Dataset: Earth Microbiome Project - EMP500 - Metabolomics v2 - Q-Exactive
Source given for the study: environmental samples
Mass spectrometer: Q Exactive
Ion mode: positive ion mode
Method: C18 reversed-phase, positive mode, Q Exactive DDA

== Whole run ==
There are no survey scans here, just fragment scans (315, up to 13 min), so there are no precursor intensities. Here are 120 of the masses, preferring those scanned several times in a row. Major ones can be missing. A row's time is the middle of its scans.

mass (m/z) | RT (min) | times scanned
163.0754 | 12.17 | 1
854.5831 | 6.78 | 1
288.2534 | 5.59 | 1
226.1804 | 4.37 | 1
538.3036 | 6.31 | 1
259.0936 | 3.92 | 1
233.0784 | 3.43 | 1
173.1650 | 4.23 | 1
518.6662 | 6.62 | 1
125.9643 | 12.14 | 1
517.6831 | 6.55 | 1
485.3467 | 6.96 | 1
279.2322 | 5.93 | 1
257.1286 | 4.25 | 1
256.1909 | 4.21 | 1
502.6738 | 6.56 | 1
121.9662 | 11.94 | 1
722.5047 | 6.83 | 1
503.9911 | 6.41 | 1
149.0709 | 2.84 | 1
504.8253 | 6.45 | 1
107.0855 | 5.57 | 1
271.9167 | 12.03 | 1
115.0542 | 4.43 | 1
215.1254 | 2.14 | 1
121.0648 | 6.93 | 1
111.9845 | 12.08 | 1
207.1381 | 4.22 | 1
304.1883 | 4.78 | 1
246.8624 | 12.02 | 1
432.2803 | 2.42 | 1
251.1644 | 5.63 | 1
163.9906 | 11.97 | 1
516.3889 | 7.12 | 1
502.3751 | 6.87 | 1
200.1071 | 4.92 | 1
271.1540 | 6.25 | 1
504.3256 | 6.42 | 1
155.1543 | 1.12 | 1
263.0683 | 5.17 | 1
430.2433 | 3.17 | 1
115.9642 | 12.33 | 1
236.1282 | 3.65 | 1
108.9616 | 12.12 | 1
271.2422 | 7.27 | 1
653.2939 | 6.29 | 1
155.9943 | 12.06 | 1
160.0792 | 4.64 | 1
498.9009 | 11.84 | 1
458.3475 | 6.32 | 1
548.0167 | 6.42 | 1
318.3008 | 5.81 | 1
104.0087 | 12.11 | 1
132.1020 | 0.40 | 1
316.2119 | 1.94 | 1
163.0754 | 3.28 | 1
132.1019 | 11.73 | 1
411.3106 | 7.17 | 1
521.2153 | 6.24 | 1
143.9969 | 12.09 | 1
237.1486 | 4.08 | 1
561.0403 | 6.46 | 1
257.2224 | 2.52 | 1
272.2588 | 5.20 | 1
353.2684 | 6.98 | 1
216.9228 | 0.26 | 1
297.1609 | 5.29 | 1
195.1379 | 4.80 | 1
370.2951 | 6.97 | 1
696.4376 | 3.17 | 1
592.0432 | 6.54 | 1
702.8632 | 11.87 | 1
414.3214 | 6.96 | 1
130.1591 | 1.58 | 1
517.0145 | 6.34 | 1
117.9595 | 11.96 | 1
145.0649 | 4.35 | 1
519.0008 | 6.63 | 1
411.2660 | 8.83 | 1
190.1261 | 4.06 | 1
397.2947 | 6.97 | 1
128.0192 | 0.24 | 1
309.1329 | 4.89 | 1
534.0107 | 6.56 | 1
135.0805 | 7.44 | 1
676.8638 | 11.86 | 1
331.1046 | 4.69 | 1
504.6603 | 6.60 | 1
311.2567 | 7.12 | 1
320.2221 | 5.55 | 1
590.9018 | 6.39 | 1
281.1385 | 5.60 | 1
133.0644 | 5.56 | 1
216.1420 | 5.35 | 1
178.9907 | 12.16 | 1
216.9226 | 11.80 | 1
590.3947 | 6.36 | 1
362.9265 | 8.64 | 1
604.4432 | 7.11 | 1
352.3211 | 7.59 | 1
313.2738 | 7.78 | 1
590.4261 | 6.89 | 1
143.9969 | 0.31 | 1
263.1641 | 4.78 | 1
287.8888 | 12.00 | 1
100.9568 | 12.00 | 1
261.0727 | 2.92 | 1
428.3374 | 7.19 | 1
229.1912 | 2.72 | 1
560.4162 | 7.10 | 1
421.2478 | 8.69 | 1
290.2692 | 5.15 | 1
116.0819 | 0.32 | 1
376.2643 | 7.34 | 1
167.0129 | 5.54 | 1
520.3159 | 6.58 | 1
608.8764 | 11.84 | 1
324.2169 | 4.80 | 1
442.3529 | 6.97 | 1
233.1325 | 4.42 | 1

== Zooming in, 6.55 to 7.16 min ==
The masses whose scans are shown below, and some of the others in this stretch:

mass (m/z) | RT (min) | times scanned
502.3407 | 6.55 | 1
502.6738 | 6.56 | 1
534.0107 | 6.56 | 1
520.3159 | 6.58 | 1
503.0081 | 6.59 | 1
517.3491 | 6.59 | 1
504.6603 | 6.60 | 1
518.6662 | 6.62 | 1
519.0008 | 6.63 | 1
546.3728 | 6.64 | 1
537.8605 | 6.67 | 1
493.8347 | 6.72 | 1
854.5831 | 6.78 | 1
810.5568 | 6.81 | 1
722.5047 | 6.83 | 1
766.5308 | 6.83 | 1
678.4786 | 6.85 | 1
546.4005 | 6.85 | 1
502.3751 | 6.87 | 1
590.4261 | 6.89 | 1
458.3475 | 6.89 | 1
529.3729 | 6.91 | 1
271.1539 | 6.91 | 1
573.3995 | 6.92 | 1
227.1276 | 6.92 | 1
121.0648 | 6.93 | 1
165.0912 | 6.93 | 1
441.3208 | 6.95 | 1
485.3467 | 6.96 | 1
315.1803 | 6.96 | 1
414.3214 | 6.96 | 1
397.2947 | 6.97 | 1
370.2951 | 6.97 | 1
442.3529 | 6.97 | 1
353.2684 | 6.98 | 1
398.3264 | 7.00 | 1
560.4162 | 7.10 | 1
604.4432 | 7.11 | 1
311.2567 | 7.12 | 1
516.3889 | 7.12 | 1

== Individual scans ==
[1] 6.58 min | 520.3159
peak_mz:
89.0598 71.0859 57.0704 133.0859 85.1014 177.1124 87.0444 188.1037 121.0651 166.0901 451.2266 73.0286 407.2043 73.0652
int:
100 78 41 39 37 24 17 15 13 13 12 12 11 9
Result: Small ions: 133.0859 C6H13O3+, 121.0651 C8H9O+, 89.0598 C4H9O2+, 87.0444 C4H7O2+, 85.1014 C6H13+, 73.0652 C4H9O+, 73.0286 C3H5O2+, 71.0859 C5H11+, 57.0704 C4H9+. Often a marker: 133.0859 (polyethylene glycol unit), 89.0598 (polyethylene glycol unit); isomers are possible.

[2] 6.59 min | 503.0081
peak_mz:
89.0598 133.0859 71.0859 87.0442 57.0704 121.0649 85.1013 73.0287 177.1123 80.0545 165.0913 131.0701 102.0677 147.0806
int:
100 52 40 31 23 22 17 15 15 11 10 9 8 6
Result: Small ions: 165.0913 C10H13O2+, 133.0859 C6H13O3+, 131.0701 C6H11O3+, 121.0649 C8H9O+, 89.0598 C4H9O2+, 87.0442 C4H7O2+, 85.1013 C6H13+, 73.0287 C3H5O2+, 71.0859 C5H11+, 57.0704 C4H9+. Often a marker: 133.0859 (polyethylene glycol unit), 89.0598 (polyethylene glycol unit); isomers are possible.

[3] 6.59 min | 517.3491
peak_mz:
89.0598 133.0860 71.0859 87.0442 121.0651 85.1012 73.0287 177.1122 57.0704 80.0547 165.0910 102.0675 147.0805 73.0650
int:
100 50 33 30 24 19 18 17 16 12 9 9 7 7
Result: Ranked ion formulas (unconfirmed): C26H49N2O8+ 0.10. Small ions: 165.0910 C10H13O2+, 133.0860 C6H13O3+, 121.0651 C8H9O+, 89.0598 C4H9O2+, 87.0442 C4H7O2+, 85.1012 C6H13+, 73.0650 C4H9O+, 73.0287 C3H5O2+, 71.0859 C5H11+. Often a marker: 133.0860 (polyethylene glycol unit), 89.0598 (polyethylene glycol unit); isomers are possible.

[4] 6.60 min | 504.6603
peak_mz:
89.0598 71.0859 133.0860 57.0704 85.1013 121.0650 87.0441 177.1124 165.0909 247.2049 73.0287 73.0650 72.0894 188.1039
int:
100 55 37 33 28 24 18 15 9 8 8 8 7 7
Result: Small ions: 133.0860 C6H13O3+, 121.0650 C8H9O+, 89.0598 C4H9O2+, 87.0441 C4H7O2+, 85.1013 C6H13+, 73.0650 C4H9O+, 73.0287 C3H5O2+, 71.0859 C5H11+. Often a marker: 133.0860 (polyethylene glycol unit), 89.0598 (polyethylene glycol unit); isomers are possible.

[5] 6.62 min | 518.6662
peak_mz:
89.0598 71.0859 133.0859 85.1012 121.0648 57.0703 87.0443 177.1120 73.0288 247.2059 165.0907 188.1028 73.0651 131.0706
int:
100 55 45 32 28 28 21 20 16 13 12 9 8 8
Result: Small ions: 133.0859 C6H13O3+, 131.0706 C6H11O3+, 121.0648 C8H9O+, 89.0598 C4H9O2+, 87.0443 C4H7O2+, 85.1012 C6H13+, 73.0651 C4H9O+, 73.0288 C3H5O2+, 71.0859 C5H11+, 57.0703 C4H9+. Often a marker: 133.0859 (polyethylene glycol unit), 89.0598 (polyethylene glycol unit); isomers are possible.

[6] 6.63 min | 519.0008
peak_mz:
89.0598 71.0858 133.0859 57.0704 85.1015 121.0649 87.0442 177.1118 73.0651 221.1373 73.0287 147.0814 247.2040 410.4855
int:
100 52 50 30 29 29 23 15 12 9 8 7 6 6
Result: Ranked ion formulas (unconfirmed): C15H21BrClN2O11+ 0.16. Small ions: 133.0859 C6H13O3+, 121.0649 C8H9O+, 89.0598 C4H9O2+, 87.0442 C4H7O2+, 85.1015 C6H13+, 73.0651 C4H9O+, 73.0287 C3H5O2+, 71.0858 C5H11+, 57.0704 C4H9+. Often a marker: 133.0859 (polyethylene glycol unit), 89.0598 (polyethylene glycol unit); isomers are possible.

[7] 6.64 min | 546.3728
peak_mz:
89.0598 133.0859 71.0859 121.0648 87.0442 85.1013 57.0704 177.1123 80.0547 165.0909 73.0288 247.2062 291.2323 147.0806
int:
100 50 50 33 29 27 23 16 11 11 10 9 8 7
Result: Small ions: 133.0859 C6H13O3+, 121.0648 C8H9O+, 89.0598 C4H9O2+, 87.0442 C4H7O2+, 85.1013 C6H13+, 73.0288 C3H5O2+, 71.0859 C5H11+. Often a marker: 133.0859 (polyethylene glycol unit), 89.0598 (polyethylene glycol unit); isomers are possible.

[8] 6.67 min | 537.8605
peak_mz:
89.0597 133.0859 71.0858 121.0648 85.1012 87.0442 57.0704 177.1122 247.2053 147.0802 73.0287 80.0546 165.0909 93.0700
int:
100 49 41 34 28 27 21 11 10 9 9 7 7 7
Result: Small ions: 147.0802 C10H11O+, 133.0859 C6H13O3+, 121.0648 C8H9O+, 93.0700 C7H9+, 89.0597 C4H9O2+, 87.0442 C4H7O2+, 85.1012 C6H13+, 73.0287 C3H5O2+, 71.0858 C5H11+, 57.0704 C4H9+. Often a marker: 133.0859 (polyethylene glycol unit), 89.0597 (polyethylene glycol unit); isomers are possible.

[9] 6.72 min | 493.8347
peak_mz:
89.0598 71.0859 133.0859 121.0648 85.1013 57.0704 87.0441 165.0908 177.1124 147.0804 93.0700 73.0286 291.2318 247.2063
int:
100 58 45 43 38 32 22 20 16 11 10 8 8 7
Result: Small ions: 133.0859 C6H13O3+, 121.0648 C8H9O+, 93.0700 C7H9+, 89.0598 C4H9O2+, 87.0441 C4H7O2+, 85.1013 C6H13+, 73.0286 C3H5O2+, 71.0859 C5H11+, 57.0704 C4H9+. Often a marker: 133.0859 (polyethylene glycol unit), 89.0598 (polyethylene glycol unit); isomers are possible.

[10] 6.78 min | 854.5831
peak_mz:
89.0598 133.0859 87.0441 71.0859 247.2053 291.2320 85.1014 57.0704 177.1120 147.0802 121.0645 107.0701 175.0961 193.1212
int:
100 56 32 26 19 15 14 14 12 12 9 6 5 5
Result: Tentatively CCCCCCCCCc1ccc(OCCOCCOCCOCCOCCOCCOCCOCCOCCOCCOCCOCCOCCOCCO)cc1 or a related isomer (C43H80O15, [M+NH4]+). (p = 0.52).
Candidates for C43H80O15 [M+NH4]+, with the chance of each:
  CCCCCCCCCc1ccc(OCCOCCOCCOCCOCCOCCOCCOCCOCCOCCOCCOCCOCCOCCO)cc1, p=33%
  CCC(C)CCC(CC)c1ccc(OCCOCCOCCOCCOCCOCCOCCOCCOCCOCCOCCOCCOCCOCCO)cc1, p=6%
  CCCCCCC(C)(C)c1ccc(OCCOCCOCCOCCOCCOCCOCCOCCOCCOCCOCCOCCOCCOCCO)cc1, p=4%
  none of these, p=57%
Annotated peaks:
  291.2320 C19H31O2+
  247.2053 C17H27O+
  177.1120 C8H17O4+
  175.0961 C8H15O4+
  147.0802 C10H11O+
  133.0859 C6H13O3+
  121.0645 C8H9O+
  107.0701 C4H11O3+
  89.0598 C4H9O2+
  87.0441 C4H7O2+
  85.1014 C6H13+
  71.0859 C5H11+
  57.0704 C4H9+

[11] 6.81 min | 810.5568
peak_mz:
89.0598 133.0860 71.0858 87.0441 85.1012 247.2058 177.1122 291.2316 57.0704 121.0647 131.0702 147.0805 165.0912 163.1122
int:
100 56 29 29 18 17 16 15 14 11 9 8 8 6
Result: Likely formula C41H76O14 ([M+NH4]+, ion C41H80NO14+). (p = 0.93). Class: Phenol ethers.
Candidates for C41H76O14 [M+NH4]+, with the chance of each:
  CCCCCCCCCc1ccc(OCCOCCOCCOCCOCCOCCOCCOCCOCCOCCOCCOCCOCCO)cc1, p=46%
  CCCCCCC(C)(C)c1ccc(OCCOCCOCCOCCOCCOCCOCCOCCOCCOCCOCCOCCOCCO)cc1, p=7%
  CCC(C)CCC(CC)c1ccc(OCCOCCOCCOCCOCCOCCOCCOCCOCCOCCOCCOCCOCCO)cc1, p=5%
  CCCCCC(C)(CC)c1ccc(OCCOCCOCCOCCOCCOCCOCCOCCOCCOCCOCCOCCOCCO)cc1, p=4%
  none of these, p=38%
Annotated peaks:
  291.2316 C19H31O2+
  247.2058 C17H27O+
  177.1122 C8H17O4+
  165.0912 C10H13O2+
  163.1122 C11H15O+
  147.0805 C10H11O+
  133.0860 C6H13O3+
  131.0702 C6H11O3+
  121.0647 C8H9O+
  89.0598 C4H9O2+
  87.0441 C4H7O2+
  85.1012 C6H13+
  71.0858 C5H11+
  57.0704 C4H9+

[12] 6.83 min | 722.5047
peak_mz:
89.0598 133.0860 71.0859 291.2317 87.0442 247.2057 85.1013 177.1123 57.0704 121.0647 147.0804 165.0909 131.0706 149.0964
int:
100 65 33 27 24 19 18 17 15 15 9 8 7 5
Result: Tentatively CCCCCCCCCc1ccc(OCCOCCOCCOCCOCCOCCOCCOCCOCCOCCOCCO)cc1 or a related isomer (C37H68O12, [M+NH4]+). (p = 0.53). Class: Phenol ethers.
Candidates for C37H68O12 [M+NH4]+, with the chance of each:
  CCCCCCCCCc1ccc(OCCOCCOCCOCCOCCOCCOCCOCCOCCOCCOCCO)cc1, p=37%
  CCCCCCC(C)(C)c1ccc(OCCOCCOCCOCCOCCOCCOCCOCCOCCOCCOCCO)cc1, p=11%
  CCC(C)CCC(CC)c1ccc(OCCOCCOCCOCCOCCOCCOCCOCCOCCOCCOCCO)cc1, p=6%
  none of these, p=46%
Annotated peaks:
  291.2317 C19H31O2+
  247.2057 C17H27O+
  177.1123 C8H17O4+
  165.0909 C10H13O2+
  149.0964 C10H13O+
  147.0804 C10H11O+
  133.0860 C6H13O3+
  131.0706 C6H11O3+
  121.0647 C8H9O+
  89.0598 C4H9O2+
  87.0442 C4H7O2+
  85.1013 C6H13+
  71.0859 C5H11+
  57.0704 C4H9+

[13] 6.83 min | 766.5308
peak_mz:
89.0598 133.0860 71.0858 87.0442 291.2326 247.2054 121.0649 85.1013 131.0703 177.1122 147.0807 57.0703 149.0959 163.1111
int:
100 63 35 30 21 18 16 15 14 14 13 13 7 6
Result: Tentatively CCCCCCCCCc1ccc(OCCOCCOCCOCCOCCOCCOCCOCCOCCOCCOCCOCCO)cc1 or a related isomer (C39H72O13, [M+NH4]+). (p = 0.53).
Candidates for C39H72O13 [M+NH4]+, with the chance of each:
  CCCCCCCCCc1ccc(OCCOCCOCCOCCOCCOCCOCCOCCOCCOCCOCCOCCO)cc1, p=34%
  CCCCCCC(C)(C)c1ccc(OCCOCCOCCOCCOCCOCCOCCOCCOCCOCCOCCOCCO)cc1, p=10%
  CCC(C)CCC(CC)c1ccc(OCCOCCOCCOCCOCCOCCOCCOCCOCCOCCOCCOCCO)cc1, p=6%
  CCCCC(CCCC)c1ccc(OCCOCCOCCOCCOCCOCCOCCOCCOCCOCCOCCOCCO)cc1, p=3%
  none of these, p=47%
Annotated peaks:
  291.2326 C19H31O2+
  247.2054 C17H27O+
  177.1122 C8H17O4+
  163.1111 C11H15O+
  149.0959 C10H13O+
  147.0807 C10H11O+
  133.0860 C6H13O3+
  131.0703 C6H11O3+
  121.0649 C8H9O+
  89.0598 C4H9O2+
  87.0442 C4H7O2+
  85.1013 C6H13+
  71.0858 C5H11+
  57.0703 C4H9+

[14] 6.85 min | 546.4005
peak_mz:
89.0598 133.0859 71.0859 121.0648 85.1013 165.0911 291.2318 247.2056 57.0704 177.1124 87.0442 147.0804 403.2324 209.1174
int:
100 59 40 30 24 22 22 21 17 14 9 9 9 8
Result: Tentatively CCCCCCCCCc1ccc(OCCOCCOCCOCCOCCOCCOCCO)cc1 or a related isomer (C29H52O8, [M+NH4]+). (p = 0.52).
Candidates for C29H52O8 [M+NH4]+, with the chance of each:
  CCCCCCCCCc1ccc(OCCOCCOCCOCCOCCOCCOCCO)cc1, p=22%
  CCCCCCC(C)(C)c1ccc(OCCOCCOCCOCCOCCOCCOCCO)cc1, p=18%
  none of these, p=60%
Annotated peaks:
  403.2324 C20H35O8+
  291.2318 C19H31O2+
  247.2056 C17H27O+
  209.1174 C12H17O3+
  165.0911 C10H13O2+
  147.0804 C10H11O+
  121.0648 C8H9O+
  87.0442 C4H7O2+
  85.1013 C6H13+
  71.0859 C5H11+
  57.0704 C4H9+

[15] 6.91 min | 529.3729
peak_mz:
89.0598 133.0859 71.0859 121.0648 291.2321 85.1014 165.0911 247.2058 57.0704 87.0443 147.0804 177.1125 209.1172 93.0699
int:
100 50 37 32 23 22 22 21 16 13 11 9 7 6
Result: Appears at about the same time as scan 14, and the two masses fit one molecule, C29H52O8, as [M+NH4]+ there and [M+H]+ here. So this ion is probably C29H53O8+.
Candidates for C29H52O8 [M+H]+, with the chance of each:
  CCCCCCCCCc1ccc(OCCOCCOCCOCCOCCOCCOCCO)cc1, p=43%
  CCCCCCC(C)(C)c1ccc(OCCOCCOCCOCCOCCOCCOCCO)cc1, p=5%
  CCCCCCCCCc1ccccc1OCCOCCOCCOCCOCCOCCOCCO, p=3%
  none of these, p=49%
Annotated peaks:
  291.2321 C19H31O2+
  247.2058 C17H27O+
  209.1172 C12H17O3+
  165.0911 C10H13O2+
  147.0804 C10H11O+
  121.0648 C8H9O+
  93.0699 C7H9+
  87.0443 C4H7O2+
  85.1014 C6H13+
  71.0859 C5H11+
  57.0704 C4H9+

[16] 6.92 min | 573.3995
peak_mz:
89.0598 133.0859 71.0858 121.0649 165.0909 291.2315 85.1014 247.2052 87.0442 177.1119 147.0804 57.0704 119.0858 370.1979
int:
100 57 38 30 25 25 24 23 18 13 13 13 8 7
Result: Tentatively CCCCCCCCCc1ccc(OCCOCCOCCOCCOCCOCCOCCOCCO)cc1 or a related isomer (C31H56O9, [M+H]+). (p = 0.53).
Candidates for C31H56O9 [M+H]+, with the chance of each:
  CCCCCCCCCc1ccc(OCCOCCOCCOCCOCCOCCOCCOCCO)cc1, p=36%
  CCCCCCC(C)(C)c1ccc(OCCOCCOCCOCCOCCOCCOCCOCCO)cc1, p=4%
  CCCCC(CCCC)c1ccc(OCCOCCOCCOCCOCCOCCOCCOCCO)cc1, p=3%
  none of these, p=57%
Annotated peaks:
  291.2315 C19H31O2+
  247.2052 C17H27O+
  165.0909 C10H13O2+
  147.0804 C10H11O+
  121.0649 C8H9O+
  119.0858 C9H11+
  87.0442 C4H7O2+
  85.1014 C6H13+
  71.0858 C5H11+
  57.0704 C4H9+

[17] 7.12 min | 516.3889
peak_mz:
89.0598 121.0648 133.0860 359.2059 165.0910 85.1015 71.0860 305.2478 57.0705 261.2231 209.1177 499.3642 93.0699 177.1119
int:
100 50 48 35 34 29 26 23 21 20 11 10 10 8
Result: Tentatively CCCCCCCCCCc1ccc(OCCOCCOCCOCCOCCOCCO)cc1 or a related isomer (C28H50O7, [M+NH4]+). (p = 0.52).
Candidates for C28H50O7 [M+NH4]+, with the chance of each:
  CCCCCCCCCCc1ccc(OCCOCCOCCOCCOCCOCCO)cc1, p=30%
  CCCCCCCC(C)(C)c1ccc(OCCOCCOCCOCCOCCOCCO)cc1 (in silico), p=3%
  none of these, p=67%
Annotated peaks:
  499.3642 C28H51O7+ loss of NH3
  359.2059 C18H31O7+
  209.1177 C12H17O3+
  165.0910 C10H13O2+
  121.0648 C8H9O+
  93.0699 C7H9+
  85.1015 C6H13+
  71.0860 C5H11+
  57.0705 C4H9+

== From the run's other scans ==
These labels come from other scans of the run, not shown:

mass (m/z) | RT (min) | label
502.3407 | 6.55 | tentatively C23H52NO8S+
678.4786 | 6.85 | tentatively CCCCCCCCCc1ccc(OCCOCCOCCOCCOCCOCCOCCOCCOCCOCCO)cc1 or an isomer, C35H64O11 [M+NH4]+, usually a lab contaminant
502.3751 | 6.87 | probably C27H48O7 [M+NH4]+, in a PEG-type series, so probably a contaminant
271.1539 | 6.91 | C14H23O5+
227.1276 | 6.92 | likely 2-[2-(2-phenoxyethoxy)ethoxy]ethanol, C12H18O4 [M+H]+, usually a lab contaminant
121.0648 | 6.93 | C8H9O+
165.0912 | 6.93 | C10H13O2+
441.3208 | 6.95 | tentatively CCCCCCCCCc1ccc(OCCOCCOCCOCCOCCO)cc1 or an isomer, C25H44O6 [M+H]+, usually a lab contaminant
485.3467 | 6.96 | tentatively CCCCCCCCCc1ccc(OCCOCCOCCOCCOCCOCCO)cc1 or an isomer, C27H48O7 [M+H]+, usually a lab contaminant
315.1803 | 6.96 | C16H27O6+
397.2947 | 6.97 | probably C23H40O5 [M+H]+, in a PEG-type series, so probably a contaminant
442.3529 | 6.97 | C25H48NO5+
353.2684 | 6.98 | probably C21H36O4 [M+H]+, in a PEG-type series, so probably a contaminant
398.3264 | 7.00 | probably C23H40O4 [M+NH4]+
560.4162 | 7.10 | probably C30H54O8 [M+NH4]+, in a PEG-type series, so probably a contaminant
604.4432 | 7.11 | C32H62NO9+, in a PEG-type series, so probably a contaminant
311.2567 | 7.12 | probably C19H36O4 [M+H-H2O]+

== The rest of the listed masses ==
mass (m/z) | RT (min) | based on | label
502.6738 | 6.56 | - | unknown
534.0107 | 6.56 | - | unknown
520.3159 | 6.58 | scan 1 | unknown
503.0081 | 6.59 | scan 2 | unknown
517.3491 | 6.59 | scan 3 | unknown
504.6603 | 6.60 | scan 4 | unknown
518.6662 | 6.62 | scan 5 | unknown
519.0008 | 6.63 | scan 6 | unknown
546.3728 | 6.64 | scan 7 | unknown
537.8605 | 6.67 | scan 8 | unknown
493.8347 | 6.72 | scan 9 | unknown
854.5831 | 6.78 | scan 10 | tentatively CCCCCCCCCc1ccc(OCCOCCOCCOCCOCCOCCOCCOCCOCCOCCOCCOCCOCCOCCO)cc1 or an isomer, C43H80O15 [M+NH4]+, usually a lab contaminant
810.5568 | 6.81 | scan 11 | probably C41H76O14 [M+NH4]+, in a PEG-type series, so probably a contaminant
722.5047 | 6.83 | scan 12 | tentatively CCCCCCCCCc1ccc(OCCOCCOCCOCCOCCOCCOCCOCCOCCOCCOCCO)cc1 or an isomer, C37H68O12 [M+NH4]+, usually a lab contaminant
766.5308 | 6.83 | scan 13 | tentatively CCCCCCCCCc1ccc(OCCOCCOCCOCCOCCOCCOCCOCCOCCOCCOCCOCCO)cc1 or an isomer, C39H72O13 [M+NH4]+, usually a lab contaminant
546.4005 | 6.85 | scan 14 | tentatively CCCCCCCCCc1ccc(OCCOCCOCCOCCOCCOCCOCCO)cc1 or an isomer, C29H52O8 [M+NH4]+, usually a lab contaminant
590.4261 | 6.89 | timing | probably [M+NH4]+ of the molecule that gives 573.3995 (tentatively CCCCCCCCCc1ccc(OCCOCCOCCOCCOCCOCCOCCOCCO)cc1 or an isomer), usually a lab contaminant
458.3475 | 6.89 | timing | probably [M+NH4]+ of the molecule that gives 441.3208 (tentatively CCCCCCCCCc1ccc(OCCOCCOCCOCCOCCO)cc1 or an isomer), usually a lab contaminant
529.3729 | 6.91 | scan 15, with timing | probably [M+H]+ of the molecule that gives 546.4005 (tentatively CCCCCCCCCc1ccc(OCCOCCOCCOCCOCCOCCOCCO)cc1 or an isomer), usually a lab contaminant
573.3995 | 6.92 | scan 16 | tentatively CCCCCCCCCc1ccc(OCCOCCOCCOCCOCCOCCOCCOCCO)cc1 or an isomer, C31H56O9 [M+H]+, usually a lab contaminant
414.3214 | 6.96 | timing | probably [M+NH4]+ of the molecule that gives 397.2947 (C23H40O5), in a PEG-type series, so probably a contaminant
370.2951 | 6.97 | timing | probably [M+NH4]+ of the molecule that gives 353.2684 (C21H36O4), in a PEG-type series, so probably a contaminant
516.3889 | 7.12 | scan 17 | tentatively CCCCCCCCCCc1ccc(OCCOCCOCCOCCOCCOCCO)cc1 or an isomer, C28H50O7 [M+NH4]+, usually a lab contaminant

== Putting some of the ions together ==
- At 6.85 min, 2 masses probably come from one molecule, tentatively CCCCCCCCCc1ccc(OCCOCCOCCOCCOCCOCCOCCO)cc1 or an isomer (C29H52O8), usually a lab contaminant: 546.4005 [M+NH4]+ and 529.3729 [M+H]+.
- At 6.92 min, 2 masses probably come from one molecule, tentatively CCCCCCCCCc1ccc(OCCOCCOCCOCCOCCOCCOCCOCCO)cc1 or an isomer (C31H56O9), usually a lab contaminant: 573.3995 [M+H]+ and 590.4261 [M+NH4]+.
- At 6.95 min, 2 masses probably come from one molecule, tentatively CCCCCCCCCc1ccc(OCCOCCOCCOCCOCCO)cc1 or an isomer (C25H44O6), usually a lab contaminant: 441.3208 [M+H]+ and 458.3475 [M+NH4]+.
- At 6.97 min, 2 masses probably come from one molecule, C23H40O5, in a PEG-type series, so probably a contaminant: 397.2947 [M+H]+ and 414.3214 [M+NH4]+.
- At 6.98 min, 2 masses probably come from one molecule, C21H36O4, in a PEG-type series, so probably a contaminant: 353.2684 [M+H]+ and 370.2951 [M+NH4]+.